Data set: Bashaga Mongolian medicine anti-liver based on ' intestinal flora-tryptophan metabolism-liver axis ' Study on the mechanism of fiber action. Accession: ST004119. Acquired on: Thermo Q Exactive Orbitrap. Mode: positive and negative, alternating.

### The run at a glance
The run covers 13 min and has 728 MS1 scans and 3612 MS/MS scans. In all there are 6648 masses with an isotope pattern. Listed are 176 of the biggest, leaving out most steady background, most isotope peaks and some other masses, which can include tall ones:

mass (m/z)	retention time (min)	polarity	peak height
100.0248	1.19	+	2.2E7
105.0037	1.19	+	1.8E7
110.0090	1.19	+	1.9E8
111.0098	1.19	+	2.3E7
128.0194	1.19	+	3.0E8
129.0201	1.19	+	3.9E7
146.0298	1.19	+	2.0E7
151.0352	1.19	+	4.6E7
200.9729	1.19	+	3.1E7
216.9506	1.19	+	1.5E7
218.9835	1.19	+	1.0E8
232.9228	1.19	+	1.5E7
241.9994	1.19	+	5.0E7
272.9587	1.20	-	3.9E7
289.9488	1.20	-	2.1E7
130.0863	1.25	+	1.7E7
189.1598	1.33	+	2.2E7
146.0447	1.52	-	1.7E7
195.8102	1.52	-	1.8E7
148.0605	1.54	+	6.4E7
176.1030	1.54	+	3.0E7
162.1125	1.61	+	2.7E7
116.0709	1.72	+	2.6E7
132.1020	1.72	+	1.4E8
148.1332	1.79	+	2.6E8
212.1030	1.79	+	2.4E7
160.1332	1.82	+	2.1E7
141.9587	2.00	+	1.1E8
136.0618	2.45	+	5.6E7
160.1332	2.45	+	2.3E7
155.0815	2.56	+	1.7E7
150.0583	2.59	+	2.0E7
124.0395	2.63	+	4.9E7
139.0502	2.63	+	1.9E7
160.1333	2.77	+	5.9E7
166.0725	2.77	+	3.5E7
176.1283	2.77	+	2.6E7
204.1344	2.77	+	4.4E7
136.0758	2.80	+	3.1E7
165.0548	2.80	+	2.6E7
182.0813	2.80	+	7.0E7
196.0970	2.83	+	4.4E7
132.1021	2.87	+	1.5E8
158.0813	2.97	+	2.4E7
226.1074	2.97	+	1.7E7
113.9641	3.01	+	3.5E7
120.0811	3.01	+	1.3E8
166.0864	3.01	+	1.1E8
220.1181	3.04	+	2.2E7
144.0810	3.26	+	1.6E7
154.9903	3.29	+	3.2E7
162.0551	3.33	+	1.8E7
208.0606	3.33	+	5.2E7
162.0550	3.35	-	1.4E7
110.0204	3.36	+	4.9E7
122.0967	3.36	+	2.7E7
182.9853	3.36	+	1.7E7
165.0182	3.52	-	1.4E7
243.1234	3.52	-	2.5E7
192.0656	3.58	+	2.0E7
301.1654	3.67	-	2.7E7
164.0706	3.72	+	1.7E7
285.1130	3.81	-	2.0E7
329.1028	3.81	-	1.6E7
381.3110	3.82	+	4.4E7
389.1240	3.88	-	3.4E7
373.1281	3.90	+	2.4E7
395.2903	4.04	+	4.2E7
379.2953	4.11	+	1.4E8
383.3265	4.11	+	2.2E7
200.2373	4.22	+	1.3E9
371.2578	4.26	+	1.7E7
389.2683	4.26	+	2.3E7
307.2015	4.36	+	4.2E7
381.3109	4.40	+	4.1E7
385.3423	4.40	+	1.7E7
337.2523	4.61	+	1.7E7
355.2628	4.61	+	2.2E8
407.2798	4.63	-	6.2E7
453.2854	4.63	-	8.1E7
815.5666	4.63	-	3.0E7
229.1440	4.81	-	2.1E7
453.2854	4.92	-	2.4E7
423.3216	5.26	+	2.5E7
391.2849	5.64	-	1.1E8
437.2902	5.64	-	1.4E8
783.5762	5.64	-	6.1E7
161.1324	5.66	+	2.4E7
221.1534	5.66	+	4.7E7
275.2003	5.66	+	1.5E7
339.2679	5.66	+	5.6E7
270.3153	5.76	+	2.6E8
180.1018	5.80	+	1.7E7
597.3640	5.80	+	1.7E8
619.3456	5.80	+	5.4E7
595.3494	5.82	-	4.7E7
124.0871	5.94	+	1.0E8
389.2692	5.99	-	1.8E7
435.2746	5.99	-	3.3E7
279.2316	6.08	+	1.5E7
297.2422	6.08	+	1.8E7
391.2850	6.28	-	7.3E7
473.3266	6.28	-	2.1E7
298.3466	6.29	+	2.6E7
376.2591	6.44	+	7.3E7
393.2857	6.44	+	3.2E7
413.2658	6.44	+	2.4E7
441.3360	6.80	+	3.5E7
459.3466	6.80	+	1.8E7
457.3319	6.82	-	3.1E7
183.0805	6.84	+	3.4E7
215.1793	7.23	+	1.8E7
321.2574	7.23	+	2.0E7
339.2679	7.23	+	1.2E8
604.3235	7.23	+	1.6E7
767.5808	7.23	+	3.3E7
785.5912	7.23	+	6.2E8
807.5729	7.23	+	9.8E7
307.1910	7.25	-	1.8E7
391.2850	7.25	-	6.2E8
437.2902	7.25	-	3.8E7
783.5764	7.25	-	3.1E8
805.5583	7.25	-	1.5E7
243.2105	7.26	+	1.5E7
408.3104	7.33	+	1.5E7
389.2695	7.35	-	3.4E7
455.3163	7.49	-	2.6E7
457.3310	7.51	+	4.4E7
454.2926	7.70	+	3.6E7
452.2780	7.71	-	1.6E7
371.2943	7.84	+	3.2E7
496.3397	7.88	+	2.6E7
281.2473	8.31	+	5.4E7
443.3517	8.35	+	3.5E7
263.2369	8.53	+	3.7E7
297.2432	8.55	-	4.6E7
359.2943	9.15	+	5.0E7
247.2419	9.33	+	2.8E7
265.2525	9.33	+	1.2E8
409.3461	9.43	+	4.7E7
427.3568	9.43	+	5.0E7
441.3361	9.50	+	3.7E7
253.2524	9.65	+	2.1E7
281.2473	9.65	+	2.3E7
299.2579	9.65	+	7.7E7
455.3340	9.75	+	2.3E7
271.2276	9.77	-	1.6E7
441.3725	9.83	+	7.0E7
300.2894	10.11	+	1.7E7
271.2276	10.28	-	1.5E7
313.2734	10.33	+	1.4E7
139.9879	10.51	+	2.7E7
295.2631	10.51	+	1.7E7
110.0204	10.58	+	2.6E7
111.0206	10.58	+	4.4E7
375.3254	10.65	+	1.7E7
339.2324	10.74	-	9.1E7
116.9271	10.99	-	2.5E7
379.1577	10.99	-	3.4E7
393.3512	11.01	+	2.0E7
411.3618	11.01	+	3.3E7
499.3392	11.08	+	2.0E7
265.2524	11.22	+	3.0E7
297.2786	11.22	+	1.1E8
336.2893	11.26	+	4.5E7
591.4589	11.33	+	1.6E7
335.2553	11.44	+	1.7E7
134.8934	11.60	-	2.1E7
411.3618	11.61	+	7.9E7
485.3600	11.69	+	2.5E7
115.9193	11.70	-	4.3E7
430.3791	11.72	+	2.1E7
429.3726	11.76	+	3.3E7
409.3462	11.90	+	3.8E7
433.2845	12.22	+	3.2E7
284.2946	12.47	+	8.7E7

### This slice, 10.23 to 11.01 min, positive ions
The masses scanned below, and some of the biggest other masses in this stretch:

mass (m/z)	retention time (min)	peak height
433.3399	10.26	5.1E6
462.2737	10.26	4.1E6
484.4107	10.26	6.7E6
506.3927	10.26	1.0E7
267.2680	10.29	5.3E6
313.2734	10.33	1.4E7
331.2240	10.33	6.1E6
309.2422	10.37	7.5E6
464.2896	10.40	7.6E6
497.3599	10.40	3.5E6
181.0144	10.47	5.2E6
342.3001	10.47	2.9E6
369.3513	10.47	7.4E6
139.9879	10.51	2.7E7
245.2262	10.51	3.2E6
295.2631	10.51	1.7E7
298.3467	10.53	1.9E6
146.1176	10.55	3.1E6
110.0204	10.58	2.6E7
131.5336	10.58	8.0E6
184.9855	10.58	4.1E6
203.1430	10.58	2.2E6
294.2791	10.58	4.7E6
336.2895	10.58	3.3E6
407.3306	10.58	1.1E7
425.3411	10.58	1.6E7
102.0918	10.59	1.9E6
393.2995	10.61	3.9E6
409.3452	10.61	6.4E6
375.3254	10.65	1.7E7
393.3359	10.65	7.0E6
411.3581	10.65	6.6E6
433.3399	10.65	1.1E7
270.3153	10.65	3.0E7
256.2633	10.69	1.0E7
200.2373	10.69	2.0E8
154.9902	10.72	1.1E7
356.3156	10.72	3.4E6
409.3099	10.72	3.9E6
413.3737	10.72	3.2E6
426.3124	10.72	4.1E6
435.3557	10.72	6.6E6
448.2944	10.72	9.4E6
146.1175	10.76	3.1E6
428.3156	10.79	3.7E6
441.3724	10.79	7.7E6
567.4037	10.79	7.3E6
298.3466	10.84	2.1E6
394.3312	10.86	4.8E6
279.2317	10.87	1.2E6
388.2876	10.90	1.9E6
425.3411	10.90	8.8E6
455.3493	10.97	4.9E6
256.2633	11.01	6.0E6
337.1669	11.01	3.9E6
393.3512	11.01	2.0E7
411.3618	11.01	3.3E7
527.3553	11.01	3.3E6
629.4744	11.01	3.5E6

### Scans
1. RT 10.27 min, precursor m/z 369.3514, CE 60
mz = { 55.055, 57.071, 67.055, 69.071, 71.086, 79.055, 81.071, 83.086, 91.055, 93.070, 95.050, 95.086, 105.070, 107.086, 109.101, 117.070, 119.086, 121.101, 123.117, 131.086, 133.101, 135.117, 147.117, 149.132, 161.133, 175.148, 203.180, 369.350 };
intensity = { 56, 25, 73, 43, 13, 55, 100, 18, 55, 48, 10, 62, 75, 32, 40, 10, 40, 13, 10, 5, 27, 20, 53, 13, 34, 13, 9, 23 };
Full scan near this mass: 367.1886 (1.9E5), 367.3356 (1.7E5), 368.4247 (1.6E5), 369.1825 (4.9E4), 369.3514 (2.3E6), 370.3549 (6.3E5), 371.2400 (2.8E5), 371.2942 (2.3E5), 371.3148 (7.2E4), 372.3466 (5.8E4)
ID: The ion is C27H45+. Likely class: Steroids and steroid derivatives.
Fragment ions: 55.055 C4H7+ | 57.071 C4H9+ | 67.055 C5H7+ | 69.071 C5H9+ | 71.086 C5H11+ | 79.055 C6H7+ | 81.071 C6H9+ | 83.086 C6H11+ | 91.055 C7H7+ | 93.070 C7H9+ | 95.086 C7H11+ | 105.070 C8H9+ | 107.086 C8H11+ | 109.101 C8H13+ | 117.070 C9H9+ | 119.086 C9H11+ | 121.101 C9H13+ | 123.117 C9H15+ | 131.086 C10H11+ | 133.101 C10H13+ | 135.117 C10H15+ | 147.117 C11H15+ | 149.132 C11H17+ | 161.133 C12H17+ | 175.148 C13H19+ (C14H26 lost) | 203.180 C15H23+ (C12H22 lost) | 369.350 C27H45+ (precursor)

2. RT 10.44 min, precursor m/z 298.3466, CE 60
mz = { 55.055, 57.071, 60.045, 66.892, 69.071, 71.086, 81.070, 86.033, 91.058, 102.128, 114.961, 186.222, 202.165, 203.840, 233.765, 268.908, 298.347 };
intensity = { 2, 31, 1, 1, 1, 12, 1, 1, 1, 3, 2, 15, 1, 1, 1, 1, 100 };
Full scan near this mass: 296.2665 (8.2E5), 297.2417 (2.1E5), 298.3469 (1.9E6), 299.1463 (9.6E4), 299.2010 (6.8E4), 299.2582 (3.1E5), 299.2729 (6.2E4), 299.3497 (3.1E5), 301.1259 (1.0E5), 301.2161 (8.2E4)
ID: The ion is C20H44N+. Likely class: Organonitrogen compounds.
Fragment ions: 55.055 C4H7+ | 57.071 C4H9+ | 71.086 C5H11+ | 102.128 C6H16N+ (C14H28 lost) | 186.222 C12H28N+ (C8H16 lost) | 298.347 C20H44N+ (precursor)

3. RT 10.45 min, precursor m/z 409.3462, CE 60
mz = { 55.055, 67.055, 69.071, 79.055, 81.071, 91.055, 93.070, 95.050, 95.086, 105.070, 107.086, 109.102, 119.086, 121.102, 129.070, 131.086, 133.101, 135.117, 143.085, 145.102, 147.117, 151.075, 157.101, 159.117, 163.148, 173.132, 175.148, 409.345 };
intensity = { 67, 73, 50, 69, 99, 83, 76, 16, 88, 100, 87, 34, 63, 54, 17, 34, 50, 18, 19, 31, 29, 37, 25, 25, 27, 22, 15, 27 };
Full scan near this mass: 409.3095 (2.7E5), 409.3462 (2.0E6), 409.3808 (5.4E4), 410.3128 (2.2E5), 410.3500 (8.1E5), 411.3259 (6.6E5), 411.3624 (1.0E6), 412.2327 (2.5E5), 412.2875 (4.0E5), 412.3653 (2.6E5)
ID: The ion is C29H45O+.
Fragment ions: 55.055 C4H7+ | 67.055 C5H7+ | 69.071 C5H9+ | 79.055 C6H7+ | 81.071 C6H9+ | 91.055 C7H7+ | 93.070 C7H9+ | 95.050 C6H7O+ | 95.086 C7H11+ | 105.070 C8H9+ | 107.086 C8H11+ | 109.102 C8H13+ | 119.086 C9H11+ | 121.102 C9H13+ | 129.070 C10H9+ | 131.086 C10H11+ | 133.101 C10H13+ | 135.117 C10H15+ | 143.085 C11H11+ | 145.102 C11H13+ | 147.117 C11H15+ | 157.101 C12H13+ | 159.117 C12H15+ | 163.148 C12H19+ | 173.132 C13H17+ | 409.345 C29H45O+ (precursor)

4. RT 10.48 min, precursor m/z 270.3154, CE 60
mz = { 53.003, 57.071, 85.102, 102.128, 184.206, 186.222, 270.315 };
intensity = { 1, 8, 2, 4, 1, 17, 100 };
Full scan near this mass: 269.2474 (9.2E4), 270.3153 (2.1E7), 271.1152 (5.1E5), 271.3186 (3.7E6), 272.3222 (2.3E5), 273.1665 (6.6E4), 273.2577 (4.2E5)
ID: The ion is C18H40N+. Likely class: Organonitrogen compounds.
Fragment ions: 57.071 C4H9+ | 85.102 C6H13+ (C12H27N lost) | 102.128 C6H16N+ (C12H24 lost) | 186.222 C12H28N+ (C6H12 lost) | 270.315 C18H40N+ (precursor)

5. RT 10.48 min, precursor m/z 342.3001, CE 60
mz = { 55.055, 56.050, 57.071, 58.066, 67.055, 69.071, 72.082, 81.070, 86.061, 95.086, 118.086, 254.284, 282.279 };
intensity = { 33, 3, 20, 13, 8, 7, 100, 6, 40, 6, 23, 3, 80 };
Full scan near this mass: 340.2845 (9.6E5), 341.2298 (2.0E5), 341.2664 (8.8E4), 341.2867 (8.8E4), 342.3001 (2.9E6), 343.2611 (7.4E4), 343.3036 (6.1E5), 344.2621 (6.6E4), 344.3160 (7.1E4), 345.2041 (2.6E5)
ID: Ion C20H40NO3+, likely [M+H]+ of C20H39NO3; structure open.
Fragment ions: 55.055 C4H7+ | 57.071 C4H9+ | 58.066 C3H8N+ | 67.055 C5H7+ | 69.071 C5H9+ | 72.082 C4H10N+ | 81.070 C6H9+ | 86.061 C4H8NO+ | 95.086 C7H11+ | 118.086 C5H12NO2+

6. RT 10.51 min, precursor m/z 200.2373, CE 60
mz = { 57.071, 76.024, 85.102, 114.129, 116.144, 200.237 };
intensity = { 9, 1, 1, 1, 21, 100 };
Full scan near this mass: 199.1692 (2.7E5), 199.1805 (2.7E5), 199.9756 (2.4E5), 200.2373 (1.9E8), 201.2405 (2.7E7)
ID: The ion is C13H30N+. Likely class: Organonitrogen compounds.
Fragment ions: 57.071 C4H9+ (C9H21N lost) | 85.102 C6H13+ (C7H17N lost) | 114.129 C7H16N+ (C6H14 lost) | 116.144 C7H18N+ (C6H12 lost) | 200.237 C13H30N+ (precursor)

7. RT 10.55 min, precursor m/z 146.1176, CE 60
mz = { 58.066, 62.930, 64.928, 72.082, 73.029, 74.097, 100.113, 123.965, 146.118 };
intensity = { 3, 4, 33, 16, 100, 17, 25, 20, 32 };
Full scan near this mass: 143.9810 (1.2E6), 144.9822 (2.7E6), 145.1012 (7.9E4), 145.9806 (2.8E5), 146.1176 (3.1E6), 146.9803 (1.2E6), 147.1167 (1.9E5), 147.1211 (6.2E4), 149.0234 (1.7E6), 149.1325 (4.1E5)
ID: The ion is C7H16NO2+.
Fragment ions: 72.082 C4H10N+ (C3H6O2 lost) | 73.029 C3H5O2+ (C4H11N lost) | 74.097 C4H12N+ (C3H4O2 lost) | 100.113 C6H14N+ (CH2O2 lost) | 146.118 C7H16NO2+ (precursor)

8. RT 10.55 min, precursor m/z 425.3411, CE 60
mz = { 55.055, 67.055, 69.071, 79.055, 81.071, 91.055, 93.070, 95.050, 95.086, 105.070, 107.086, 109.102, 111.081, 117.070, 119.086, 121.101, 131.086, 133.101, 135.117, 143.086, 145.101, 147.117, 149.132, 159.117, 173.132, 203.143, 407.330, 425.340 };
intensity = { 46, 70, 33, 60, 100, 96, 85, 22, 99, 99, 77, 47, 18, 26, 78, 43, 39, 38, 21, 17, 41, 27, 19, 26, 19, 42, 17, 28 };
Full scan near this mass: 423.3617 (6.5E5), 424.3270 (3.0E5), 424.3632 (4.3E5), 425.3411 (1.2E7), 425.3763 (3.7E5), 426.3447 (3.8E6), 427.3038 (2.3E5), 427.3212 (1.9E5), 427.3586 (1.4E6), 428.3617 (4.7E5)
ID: The ion is C29H45O2+.
Fragment ions: 55.055 C4H7+ | 67.055 C5H7+ | 69.071 C5H9+ | 79.055 C6H7+ | 81.071 C6H9+ | 91.055 C7H7+ | 93.070 C7H9+ | 95.050 C6H7O+ | 95.086 C7H11+ | 105.070 C8H9+ | 107.086 C8H11+ | 109.102 C8H13+ | 111.081 C7H11O+ | 117.070 C9H9+ | 119.086 C9H11+ | 121.101 C9H13+ | 131.086 C10H11+ | 133.101 C10H13+ | 135.117 C10H15+ | 143.086 C11H11+ | 145.101 C11H13+ | 147.117 C11H15+ | 149.132 C11H17+ | 159.117 C12H15+ | 425.340 C29H45O2+ (precursor)
Chance of each structure for C29H44O2 [M+H]+: C=C(C)C1CCC2(C=O)CCC3(C)C(CCC4C5(C)CCC(=O)C(C)C5CCC43C)C12 (0.07) | CC1CCC2(C=O)CCC3(C)C(=CCC4C5(C)CCC(=O)C(C)(C)C5CCC43C)C2C1 (0.07) | something else (0.86)

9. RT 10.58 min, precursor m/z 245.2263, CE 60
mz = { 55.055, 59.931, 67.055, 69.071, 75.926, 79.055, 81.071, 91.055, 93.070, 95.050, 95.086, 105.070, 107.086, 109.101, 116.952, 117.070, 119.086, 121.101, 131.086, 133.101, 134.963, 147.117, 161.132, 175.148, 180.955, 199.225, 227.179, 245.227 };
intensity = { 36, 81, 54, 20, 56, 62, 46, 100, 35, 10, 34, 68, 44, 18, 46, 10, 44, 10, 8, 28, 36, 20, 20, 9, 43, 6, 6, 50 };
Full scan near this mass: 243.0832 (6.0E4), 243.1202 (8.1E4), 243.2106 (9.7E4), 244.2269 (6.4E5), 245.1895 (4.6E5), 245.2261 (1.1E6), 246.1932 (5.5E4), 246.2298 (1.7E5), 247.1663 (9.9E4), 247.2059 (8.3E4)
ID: The ion is C18H29+.
Fragment ions: 55.055 C4H7+ (C14H22 lost) | 67.055 C5H7+ (C13H22 lost) | 69.071 C5H9+ (C13H20 lost) | 79.055 C6H7+ (C12H22 lost) | 81.071 C6H9+ (C12H20 lost) | 91.055 C7H7+ (C11H22 lost) | 93.070 C7H9+ (C11H20 lost) | 95.086 C7H11+ (C11H18 lost) | 105.070 C8H9+ (C10H20 lost) | 107.086 C8H11+ (C10H18 lost) | 109.101 C8H13+ (C10H16 lost) | 117.070 C9H9+ (C9H20 lost) | 119.086 C9H11+ (C9H18 lost) | 121.101 C9H13+ (C9H16 lost) | 131.086 C10H11+ (C8H18 lost) | 133.101 C10H13+ (C8H16 lost) | 147.117 C11H15+ (C7H14 lost) | 161.132 C12H17+ (C6H12 lost) | 175.148 C13H19+ (C5H10 lost) | 245.227 C18H29+ (precursor)

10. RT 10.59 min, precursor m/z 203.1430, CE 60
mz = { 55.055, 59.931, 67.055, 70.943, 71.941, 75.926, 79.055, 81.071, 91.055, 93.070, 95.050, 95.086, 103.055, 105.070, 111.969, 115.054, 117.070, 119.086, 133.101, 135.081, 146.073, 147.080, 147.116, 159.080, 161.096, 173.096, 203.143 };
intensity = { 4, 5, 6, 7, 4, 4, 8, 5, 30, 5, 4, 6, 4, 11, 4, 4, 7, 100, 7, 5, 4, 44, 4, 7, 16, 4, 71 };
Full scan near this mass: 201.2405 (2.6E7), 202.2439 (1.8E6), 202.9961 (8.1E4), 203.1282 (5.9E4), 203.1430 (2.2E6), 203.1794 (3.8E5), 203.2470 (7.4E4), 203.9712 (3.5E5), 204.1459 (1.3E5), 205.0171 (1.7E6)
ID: The ion is C14H19O+.
Fragment ions: 67.055 C5H7+ (C9H12O lost) | 79.055 C6H7+ (C8H12O lost) | 81.071 C6H9+ (C8H10O lost) | 91.055 C7H7+ (C7H12O lost) | 93.070 C7H9+ (C7H10O lost) | 95.086 C7H11+ (C7H8O lost) | 103.055 C8H7+ (C6H12O lost) | 105.070 C8H9+ (C6H10O lost) | 117.070 C9H9+ (C5H10O lost) | 119.086 C9H11+ (C5H8O lost) | 133.101 C10H13+ (C4H6O lost) | 135.081 C9H11O+ (C5H8 lost) | 147.080 C10H11O+ (C4H8 lost) | 159.080 C11H11O+ (C3H8 lost) | 161.096 C11H13O+ (C3H6 lost) | 203.143 C14H19O+ (precursor)
Chance of each structure for C14H20O2 [M+H-H2O]+: 2,2,5,7,8-Pentamethyl-6-chromanol, Cc1c(C)c2c(c(C)c1O)CCC(C)(C)O2 (0.08) | (2,2,4,7-tetramethyl-3,4-dihydrochromen-6-yl)methanol, Cc1cc2c(cc1CO)C(C)CC(C)(C)O2 (0.06) | Cc1c(CO)c(O)cc2c1CCCC2(C)C (0.04) | something else (0.82)

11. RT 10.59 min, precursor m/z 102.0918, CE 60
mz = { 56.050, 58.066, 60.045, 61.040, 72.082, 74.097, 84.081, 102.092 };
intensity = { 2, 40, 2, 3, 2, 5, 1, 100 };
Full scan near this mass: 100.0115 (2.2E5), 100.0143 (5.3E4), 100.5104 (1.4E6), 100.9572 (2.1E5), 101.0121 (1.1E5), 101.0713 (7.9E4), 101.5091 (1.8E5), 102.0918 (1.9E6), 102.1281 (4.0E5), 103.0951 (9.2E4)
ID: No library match. No formula scored well. Neutral losses: CO to 74.097. By mass alone: 74.097 C4H12N+.

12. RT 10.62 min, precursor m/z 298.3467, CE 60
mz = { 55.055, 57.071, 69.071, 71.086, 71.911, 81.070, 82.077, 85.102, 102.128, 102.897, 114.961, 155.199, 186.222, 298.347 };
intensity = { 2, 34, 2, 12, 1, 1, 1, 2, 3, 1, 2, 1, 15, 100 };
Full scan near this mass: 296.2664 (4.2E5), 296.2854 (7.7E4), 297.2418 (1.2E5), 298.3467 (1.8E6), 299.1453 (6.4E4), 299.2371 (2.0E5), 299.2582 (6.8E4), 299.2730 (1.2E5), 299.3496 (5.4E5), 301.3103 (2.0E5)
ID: The ion is C20H44N+. Likely class: Organonitrogen compounds.
Fragment ions: 55.055 C4H7+ | 57.071 C4H9+ | 69.071 C5H9+ | 71.086 C5H11+ | 85.102 C6H13+ | 102.128 C6H16N+ (C14H28 lost) | 186.222 C12H28N+ (C8H16 lost) | 298.347 C20H44N+ (precursor)

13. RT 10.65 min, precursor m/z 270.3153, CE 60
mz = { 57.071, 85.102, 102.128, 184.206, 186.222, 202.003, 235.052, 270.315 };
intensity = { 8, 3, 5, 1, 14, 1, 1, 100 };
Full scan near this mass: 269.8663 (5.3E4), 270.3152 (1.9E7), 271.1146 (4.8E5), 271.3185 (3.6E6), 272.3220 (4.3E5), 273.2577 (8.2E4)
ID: The ion is C18H40N+. Likely class: Organonitrogen compounds.
Fragment ions: 57.071 C4H9+ | 85.102 C6H13+ (C12H27N lost) | 102.128 C6H16N+ (C12H24 lost) | 184.206 C12H26N+ (C6H14 lost) | 186.222 C12H28N+ (C6H12 lost) | 270.315 C18H40N+ (precursor)

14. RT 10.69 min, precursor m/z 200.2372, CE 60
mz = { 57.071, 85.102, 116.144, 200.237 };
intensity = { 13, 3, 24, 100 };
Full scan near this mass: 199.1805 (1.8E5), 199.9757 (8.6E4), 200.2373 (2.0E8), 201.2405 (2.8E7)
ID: The ion is C13H30N+. Likely class: Organonitrogen compounds.
Fragment ions: 57.071 C4H9+ (C9H21N lost) | 85.102 C6H13+ (C7H17N lost) | 116.144 C7H18N+ (C6H12 lost) | 200.237 C13H30N+ (precursor)

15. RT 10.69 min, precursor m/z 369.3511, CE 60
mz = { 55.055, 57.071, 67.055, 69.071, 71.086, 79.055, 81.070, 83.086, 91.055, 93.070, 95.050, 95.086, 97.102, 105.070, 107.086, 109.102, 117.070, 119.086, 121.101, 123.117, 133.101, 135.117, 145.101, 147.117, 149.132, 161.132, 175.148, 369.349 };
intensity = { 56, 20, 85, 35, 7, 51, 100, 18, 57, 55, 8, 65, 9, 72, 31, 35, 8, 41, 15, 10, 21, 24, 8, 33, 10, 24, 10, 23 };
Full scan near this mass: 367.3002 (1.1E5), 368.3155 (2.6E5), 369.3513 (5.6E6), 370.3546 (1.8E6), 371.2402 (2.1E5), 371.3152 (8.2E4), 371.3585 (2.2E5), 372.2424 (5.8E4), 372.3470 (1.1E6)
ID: The ion is C27H45+. Likely class: Steroids and steroid derivatives.
Fragment ions: 55.055 C4H7+ | 57.071 C4H9+ | 67.055 C5H7+ | 69.071 C5H9+ | 71.086 C5H11+ | 79.055 C6H7+ | 81.070 C6H9+ | 83.086 C6H11+ | 91.055 C7H7+ | 93.070 C7H9+ | 95.086 C7H11+ | 97.102 C7H13+ | 105.070 C8H9+ | 107.086 C8H11+ | 109.102 C8H13+ | 117.070 C9H9+ | 119.086 C9H11+ | 121.101 C9H13+ | 123.117 C9H15+ | 133.101 C10H13+ | 135.117 C10H15+ | 145.101 C11H13+ | 147.117 C11H15+ | 149.132 C11H17+ | 161.132 C12H17+ | 175.148 C13H19+ (C14H26 lost) | 369.349 C27H45+ (precursor)
Chance of each structure: Cholestan-3-One, CC(C)CCCC(C)C1CCC2C3CCC4CC(=O)CCC4(C)C3CCC12C as [M+H-H2O]+ (0.18) | 5-beta-cholestan-3-beta,6-beta-diol, CC(C)CCCC(C)C1CCC2C3CC(O)C4CC(O)CCC4(C)C3CCC12C as [M+H-2H2O]+ (0.07) | 5beta-cholestane-3alpha,7alpha-diol, CC(C)CCCC(C)C1CCC2C3C(O)CC4CC(O)CCC4(C)C3CCC12C as [M+H-2H2O]+ (0.06) | 5alpha-Hydroxycholesterol, CC(C)CCCC(C)C1CCC2C3CCC4(O)CC(O)CCC4(C)C3CCC12C as [M+H-2H2O]+ (0.06) | CC(C)CCCC(C)C1CCC2C3CCC4CC(O)CC(O)C4(C)C3CCC12C as [M+H-2H2O]+ (0.05) | something else (0.58)

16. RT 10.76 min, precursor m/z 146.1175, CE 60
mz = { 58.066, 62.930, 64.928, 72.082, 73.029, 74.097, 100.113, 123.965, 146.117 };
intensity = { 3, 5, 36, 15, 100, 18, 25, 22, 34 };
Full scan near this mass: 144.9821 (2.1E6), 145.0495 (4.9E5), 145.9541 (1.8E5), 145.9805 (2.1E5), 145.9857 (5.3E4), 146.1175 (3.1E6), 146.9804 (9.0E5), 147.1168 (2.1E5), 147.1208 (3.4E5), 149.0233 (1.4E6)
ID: The ion is C7H16NO2+.
Fragment ions: 72.082 C4H10N+ (C3H6O2 lost) | 73.029 C3H5O2+ (C4H11N lost) | 74.097 C4H12N+ (C3H4O2 lost) | 100.113 C6H14N+ (CH2O2 lost) | 146.117 C7H16NO2+ (precursor)

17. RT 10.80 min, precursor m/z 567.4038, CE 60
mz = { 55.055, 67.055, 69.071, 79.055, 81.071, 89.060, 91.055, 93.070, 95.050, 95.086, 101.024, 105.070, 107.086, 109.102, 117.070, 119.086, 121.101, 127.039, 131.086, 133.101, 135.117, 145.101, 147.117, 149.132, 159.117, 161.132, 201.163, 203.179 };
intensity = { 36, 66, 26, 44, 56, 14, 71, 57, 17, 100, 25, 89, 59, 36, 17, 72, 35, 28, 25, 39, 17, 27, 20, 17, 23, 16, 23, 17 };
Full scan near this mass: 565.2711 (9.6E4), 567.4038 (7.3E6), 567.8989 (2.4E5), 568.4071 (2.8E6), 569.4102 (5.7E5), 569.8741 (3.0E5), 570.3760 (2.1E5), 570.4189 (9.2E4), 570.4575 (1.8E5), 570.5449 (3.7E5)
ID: Best ion formula, uncertain: C36H55O5+.
Fragment ions: 55.055 C4H7+ | 67.055 C5H7+ | 69.071 C5H9+ | 79.055 C6H7+ | 81.071 C6H9+ | 91.055 C7H7+ | 93.070 C7H9+ | 95.050 C6H7O+ | 95.086 C7H11+ | 101.024 C4H5O3+ | 105.070 C8H9+ | 107.086 C8H11+ | 109.102 C8H13+ | 117.070 C9H9+ | 119.086 C9H11+ | 121.101 C9H13+ | 127.039 C6H7O3+ | 131.086 C10H11+ | 133.101 C10H13+ | 135.117 C10H15+ | 145.101 C11H13+ | 147.117 C11H15+ | 149.132 C11H17+ | 159.117 C12H15+ | 161.132 C12H17+ | 203.179 C15H23+

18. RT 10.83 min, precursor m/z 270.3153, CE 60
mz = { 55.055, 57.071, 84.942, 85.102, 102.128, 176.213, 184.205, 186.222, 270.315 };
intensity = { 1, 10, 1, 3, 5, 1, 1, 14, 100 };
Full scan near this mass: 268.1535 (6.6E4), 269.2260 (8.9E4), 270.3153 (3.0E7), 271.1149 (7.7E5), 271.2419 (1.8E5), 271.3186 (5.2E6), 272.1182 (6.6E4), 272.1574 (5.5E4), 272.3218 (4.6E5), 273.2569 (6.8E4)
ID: The ion is C18H40N+. Likely class: Organonitrogen compounds.
Fragment ions: 57.071 C4H9+ | 85.102 C6H13+ (C12H27N lost) | 102.128 C6H16N+ (C12H24 lost) | 186.222 C12H28N+ (C6H12 lost) | 270.315 C18H40N+ (precursor)

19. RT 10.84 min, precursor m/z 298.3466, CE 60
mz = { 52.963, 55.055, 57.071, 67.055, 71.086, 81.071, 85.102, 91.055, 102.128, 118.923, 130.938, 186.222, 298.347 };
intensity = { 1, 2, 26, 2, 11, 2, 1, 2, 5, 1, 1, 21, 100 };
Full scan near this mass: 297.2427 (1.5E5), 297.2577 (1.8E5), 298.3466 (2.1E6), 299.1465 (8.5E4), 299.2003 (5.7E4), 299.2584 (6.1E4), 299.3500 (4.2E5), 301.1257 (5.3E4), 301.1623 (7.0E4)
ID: The ion is C20H44N+. Likely class: Organonitrogen compounds.
Fragment ions: 55.055 C4H7+ | 57.071 C4H9+ | 71.086 C5H11+ | 85.102 C6H13+ | 102.128 C6H16N+ (C14H28 lost) | 186.222 C12H28N+ (C8H16 lost) | 298.347 C20H44N+ (precursor)

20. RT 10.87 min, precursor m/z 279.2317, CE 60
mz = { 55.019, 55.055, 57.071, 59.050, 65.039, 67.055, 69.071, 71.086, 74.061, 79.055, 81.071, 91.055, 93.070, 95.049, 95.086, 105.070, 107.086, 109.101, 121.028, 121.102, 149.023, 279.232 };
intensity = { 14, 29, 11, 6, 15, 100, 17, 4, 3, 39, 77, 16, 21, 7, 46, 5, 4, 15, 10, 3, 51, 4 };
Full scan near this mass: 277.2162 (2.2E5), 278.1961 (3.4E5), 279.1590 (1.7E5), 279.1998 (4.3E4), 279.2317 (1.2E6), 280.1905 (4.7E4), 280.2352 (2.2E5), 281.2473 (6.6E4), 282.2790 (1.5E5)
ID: A weak lead: FA 18:2;O, C18H32O3, [M+H-H2O]+.
Fragment ions: 55.019 C3H3O+ | 55.055 C4H7+ | 57.071 C4H9+ | 59.050 C3H7O+ | 65.039 C5H5+ | 67.055 C5H7+ | 69.071 C5H9+ | 79.055 C6H7+ | 81.071 C6H9+ (C12H22O2 lost) | 91.055 C7H7+ (C11H24O2 lost) | 93.070 C7H9+ (C11H22O2 lost) | 95.049 C6H7O+ (C12H24O lost) | 95.086 C7H11+ (C11H20O2 lost) | 105.070 C8H9+ (C10H22O2 lost) | 109.101 C8H13+ (C10H18O2 lost) | 279.232 C18H31O2+ (precursor)

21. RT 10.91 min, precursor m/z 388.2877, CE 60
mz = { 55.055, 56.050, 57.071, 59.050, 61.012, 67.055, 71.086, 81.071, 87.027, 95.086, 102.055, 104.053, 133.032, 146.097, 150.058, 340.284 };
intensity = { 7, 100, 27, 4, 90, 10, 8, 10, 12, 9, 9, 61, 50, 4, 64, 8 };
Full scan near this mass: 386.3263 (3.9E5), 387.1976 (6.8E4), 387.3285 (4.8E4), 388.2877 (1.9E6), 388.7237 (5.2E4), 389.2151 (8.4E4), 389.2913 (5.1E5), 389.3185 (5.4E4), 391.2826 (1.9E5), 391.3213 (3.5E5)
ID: [M+H]+ of C21H41NO3S; a weak lead is Met-C16:0, CCCCCCCCCCCCCCCC(=O)NC(CCSC)C(=O)O or something close to it. Likely class: Carboxylic acids and derivatives.
Fragment ions: 55.055 C4H7+ | 56.050 C3H6N+ | 57.071 C4H9+ | 61.012 C2H5S+ | 67.055 C5H7+ | 71.086 C5H11+ | 81.071 C6H9+ | 87.027 C4H7S+ | 95.086 C7H11+ | 102.055 C4H8NO2+ | 104.053 C4H10NS+ | 133.032 C5H9O2S+ | 150.058 C5H12NO2S+

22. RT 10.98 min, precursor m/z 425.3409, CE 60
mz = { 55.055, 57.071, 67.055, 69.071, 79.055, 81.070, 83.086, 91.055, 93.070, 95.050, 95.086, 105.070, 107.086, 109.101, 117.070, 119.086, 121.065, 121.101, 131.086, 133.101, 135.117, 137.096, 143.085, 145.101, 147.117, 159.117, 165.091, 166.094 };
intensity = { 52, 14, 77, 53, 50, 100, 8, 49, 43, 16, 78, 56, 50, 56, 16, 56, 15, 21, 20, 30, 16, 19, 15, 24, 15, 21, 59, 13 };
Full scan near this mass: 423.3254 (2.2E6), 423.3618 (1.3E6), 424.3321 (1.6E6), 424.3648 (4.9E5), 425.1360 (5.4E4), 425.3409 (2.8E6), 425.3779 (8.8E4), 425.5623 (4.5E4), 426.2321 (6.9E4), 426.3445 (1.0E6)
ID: Best ion formula, uncertain: C29H45O2+.
Fragment ions: 55.055 C4H7+ | 57.071 C4H9+ | 67.055 C5H7+ | 69.071 C5H9+ | 79.055 C6H7+ | 81.070 C6H9+ | 83.086 C6H11+ | 91.055 C7H7+ | 93.070 C7H9+ | 95.050 C6H7O+ | 95.086 C7H11+ | 105.070 C8H9+ | 107.086 C8H11+ | 109.101 C8H13+ | 117.070 C9H9+ | 119.086 C9H11+ | 121.065 C8H9O+ | 121.101 C9H13+ | 131.086 C10H11+ | 133.101 C10H13+ | 135.117 C10H15+ | 137.096 C9H13O+ | 143.085 C11H11+ | 145.101 C11H13+ | 147.117 C11H15+ | 159.117 C12H15+ | 165.091 C10H13O2+

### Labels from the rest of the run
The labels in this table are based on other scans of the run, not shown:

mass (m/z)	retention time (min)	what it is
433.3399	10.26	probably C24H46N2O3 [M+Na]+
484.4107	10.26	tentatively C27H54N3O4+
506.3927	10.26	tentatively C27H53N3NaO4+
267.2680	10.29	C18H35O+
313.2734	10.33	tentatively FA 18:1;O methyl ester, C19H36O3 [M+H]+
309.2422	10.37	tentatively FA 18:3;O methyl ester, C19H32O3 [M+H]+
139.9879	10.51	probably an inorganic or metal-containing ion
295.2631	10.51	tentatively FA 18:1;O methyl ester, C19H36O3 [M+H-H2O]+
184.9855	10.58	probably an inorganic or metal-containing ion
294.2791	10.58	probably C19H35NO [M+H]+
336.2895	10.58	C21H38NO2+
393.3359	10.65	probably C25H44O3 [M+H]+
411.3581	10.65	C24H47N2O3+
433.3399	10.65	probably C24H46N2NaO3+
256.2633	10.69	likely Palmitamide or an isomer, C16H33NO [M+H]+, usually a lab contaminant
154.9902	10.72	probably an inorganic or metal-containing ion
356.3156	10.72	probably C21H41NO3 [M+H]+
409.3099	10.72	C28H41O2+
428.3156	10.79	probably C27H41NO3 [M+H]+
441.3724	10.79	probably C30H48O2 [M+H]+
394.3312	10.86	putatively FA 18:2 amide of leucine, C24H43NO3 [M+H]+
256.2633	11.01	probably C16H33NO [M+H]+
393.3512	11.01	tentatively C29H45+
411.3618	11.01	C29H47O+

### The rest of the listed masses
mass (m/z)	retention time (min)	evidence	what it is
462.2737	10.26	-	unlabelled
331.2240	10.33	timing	probably [M+Na]+ of the molecule that gives 309.2422 (tentatively FA 18:3;O methyl ester)
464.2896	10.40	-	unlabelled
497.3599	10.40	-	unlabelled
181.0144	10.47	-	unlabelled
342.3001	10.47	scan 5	probably C20H39NO3 [M+H]+
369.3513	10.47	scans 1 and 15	C27H45+
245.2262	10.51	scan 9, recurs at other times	C18H29+ (perhaps background, or a peak's tail)
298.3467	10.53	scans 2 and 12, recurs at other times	C20H44N+ (perhaps background, or a peak's tail)
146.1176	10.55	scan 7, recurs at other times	C7H16NO2+ (perhaps background, or a peak's tail)
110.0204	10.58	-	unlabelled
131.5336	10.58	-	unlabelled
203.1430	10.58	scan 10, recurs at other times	C14H19O+ (perhaps background, or a peak's tail)
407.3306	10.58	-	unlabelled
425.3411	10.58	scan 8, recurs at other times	C29H45O2+ (perhaps background, or a peak's tail)
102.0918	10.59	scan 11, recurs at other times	unlabelled (perhaps background, or a peak's tail)
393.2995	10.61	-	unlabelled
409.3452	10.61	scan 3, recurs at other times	C29H45O+ (perhaps background, or a peak's tail)
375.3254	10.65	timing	probably [M+H-H2O]+ of the molecule that gives 393.3359 (C25H44O3)
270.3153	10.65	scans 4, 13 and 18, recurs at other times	C18H40N+ (perhaps background, or a peak's tail)
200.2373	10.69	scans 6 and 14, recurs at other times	C13H30N+ (perhaps background, or a peak's tail)
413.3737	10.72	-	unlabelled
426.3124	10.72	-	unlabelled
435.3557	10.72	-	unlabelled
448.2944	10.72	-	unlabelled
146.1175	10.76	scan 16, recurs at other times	C7H16NO2+ (perhaps background, or a peak's tail)
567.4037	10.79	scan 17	tentatively C36H55O5+
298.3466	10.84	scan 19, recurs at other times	C20H44N+ (perhaps background, or a peak's tail)
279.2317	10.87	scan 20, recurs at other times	tentatively FA 18:2;O, C18H32O3 [M+H-H2O]+ (perhaps background, or a peak's tail)
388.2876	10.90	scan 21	tentatively Met-C16:0 or an isomer, C21H41NO3S [M+H]+
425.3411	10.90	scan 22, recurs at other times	tentatively C29H45O2+ (perhaps background, or a peak's tail)
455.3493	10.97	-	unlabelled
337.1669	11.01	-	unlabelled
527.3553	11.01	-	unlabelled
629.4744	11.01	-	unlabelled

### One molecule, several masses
- At 10.37 min, 2 masses probably come from one molecule, tentatively FA 18:3;O methyl ester (C19H32O3): 309.2422 [M+H]+ and 331.2240 [M+Na]+.
- At 10.65 min, 2 masses probably come from one molecule, C25H44O3: 393.3359 [M+H]+ and 375.3254 [M+H-H2O]+.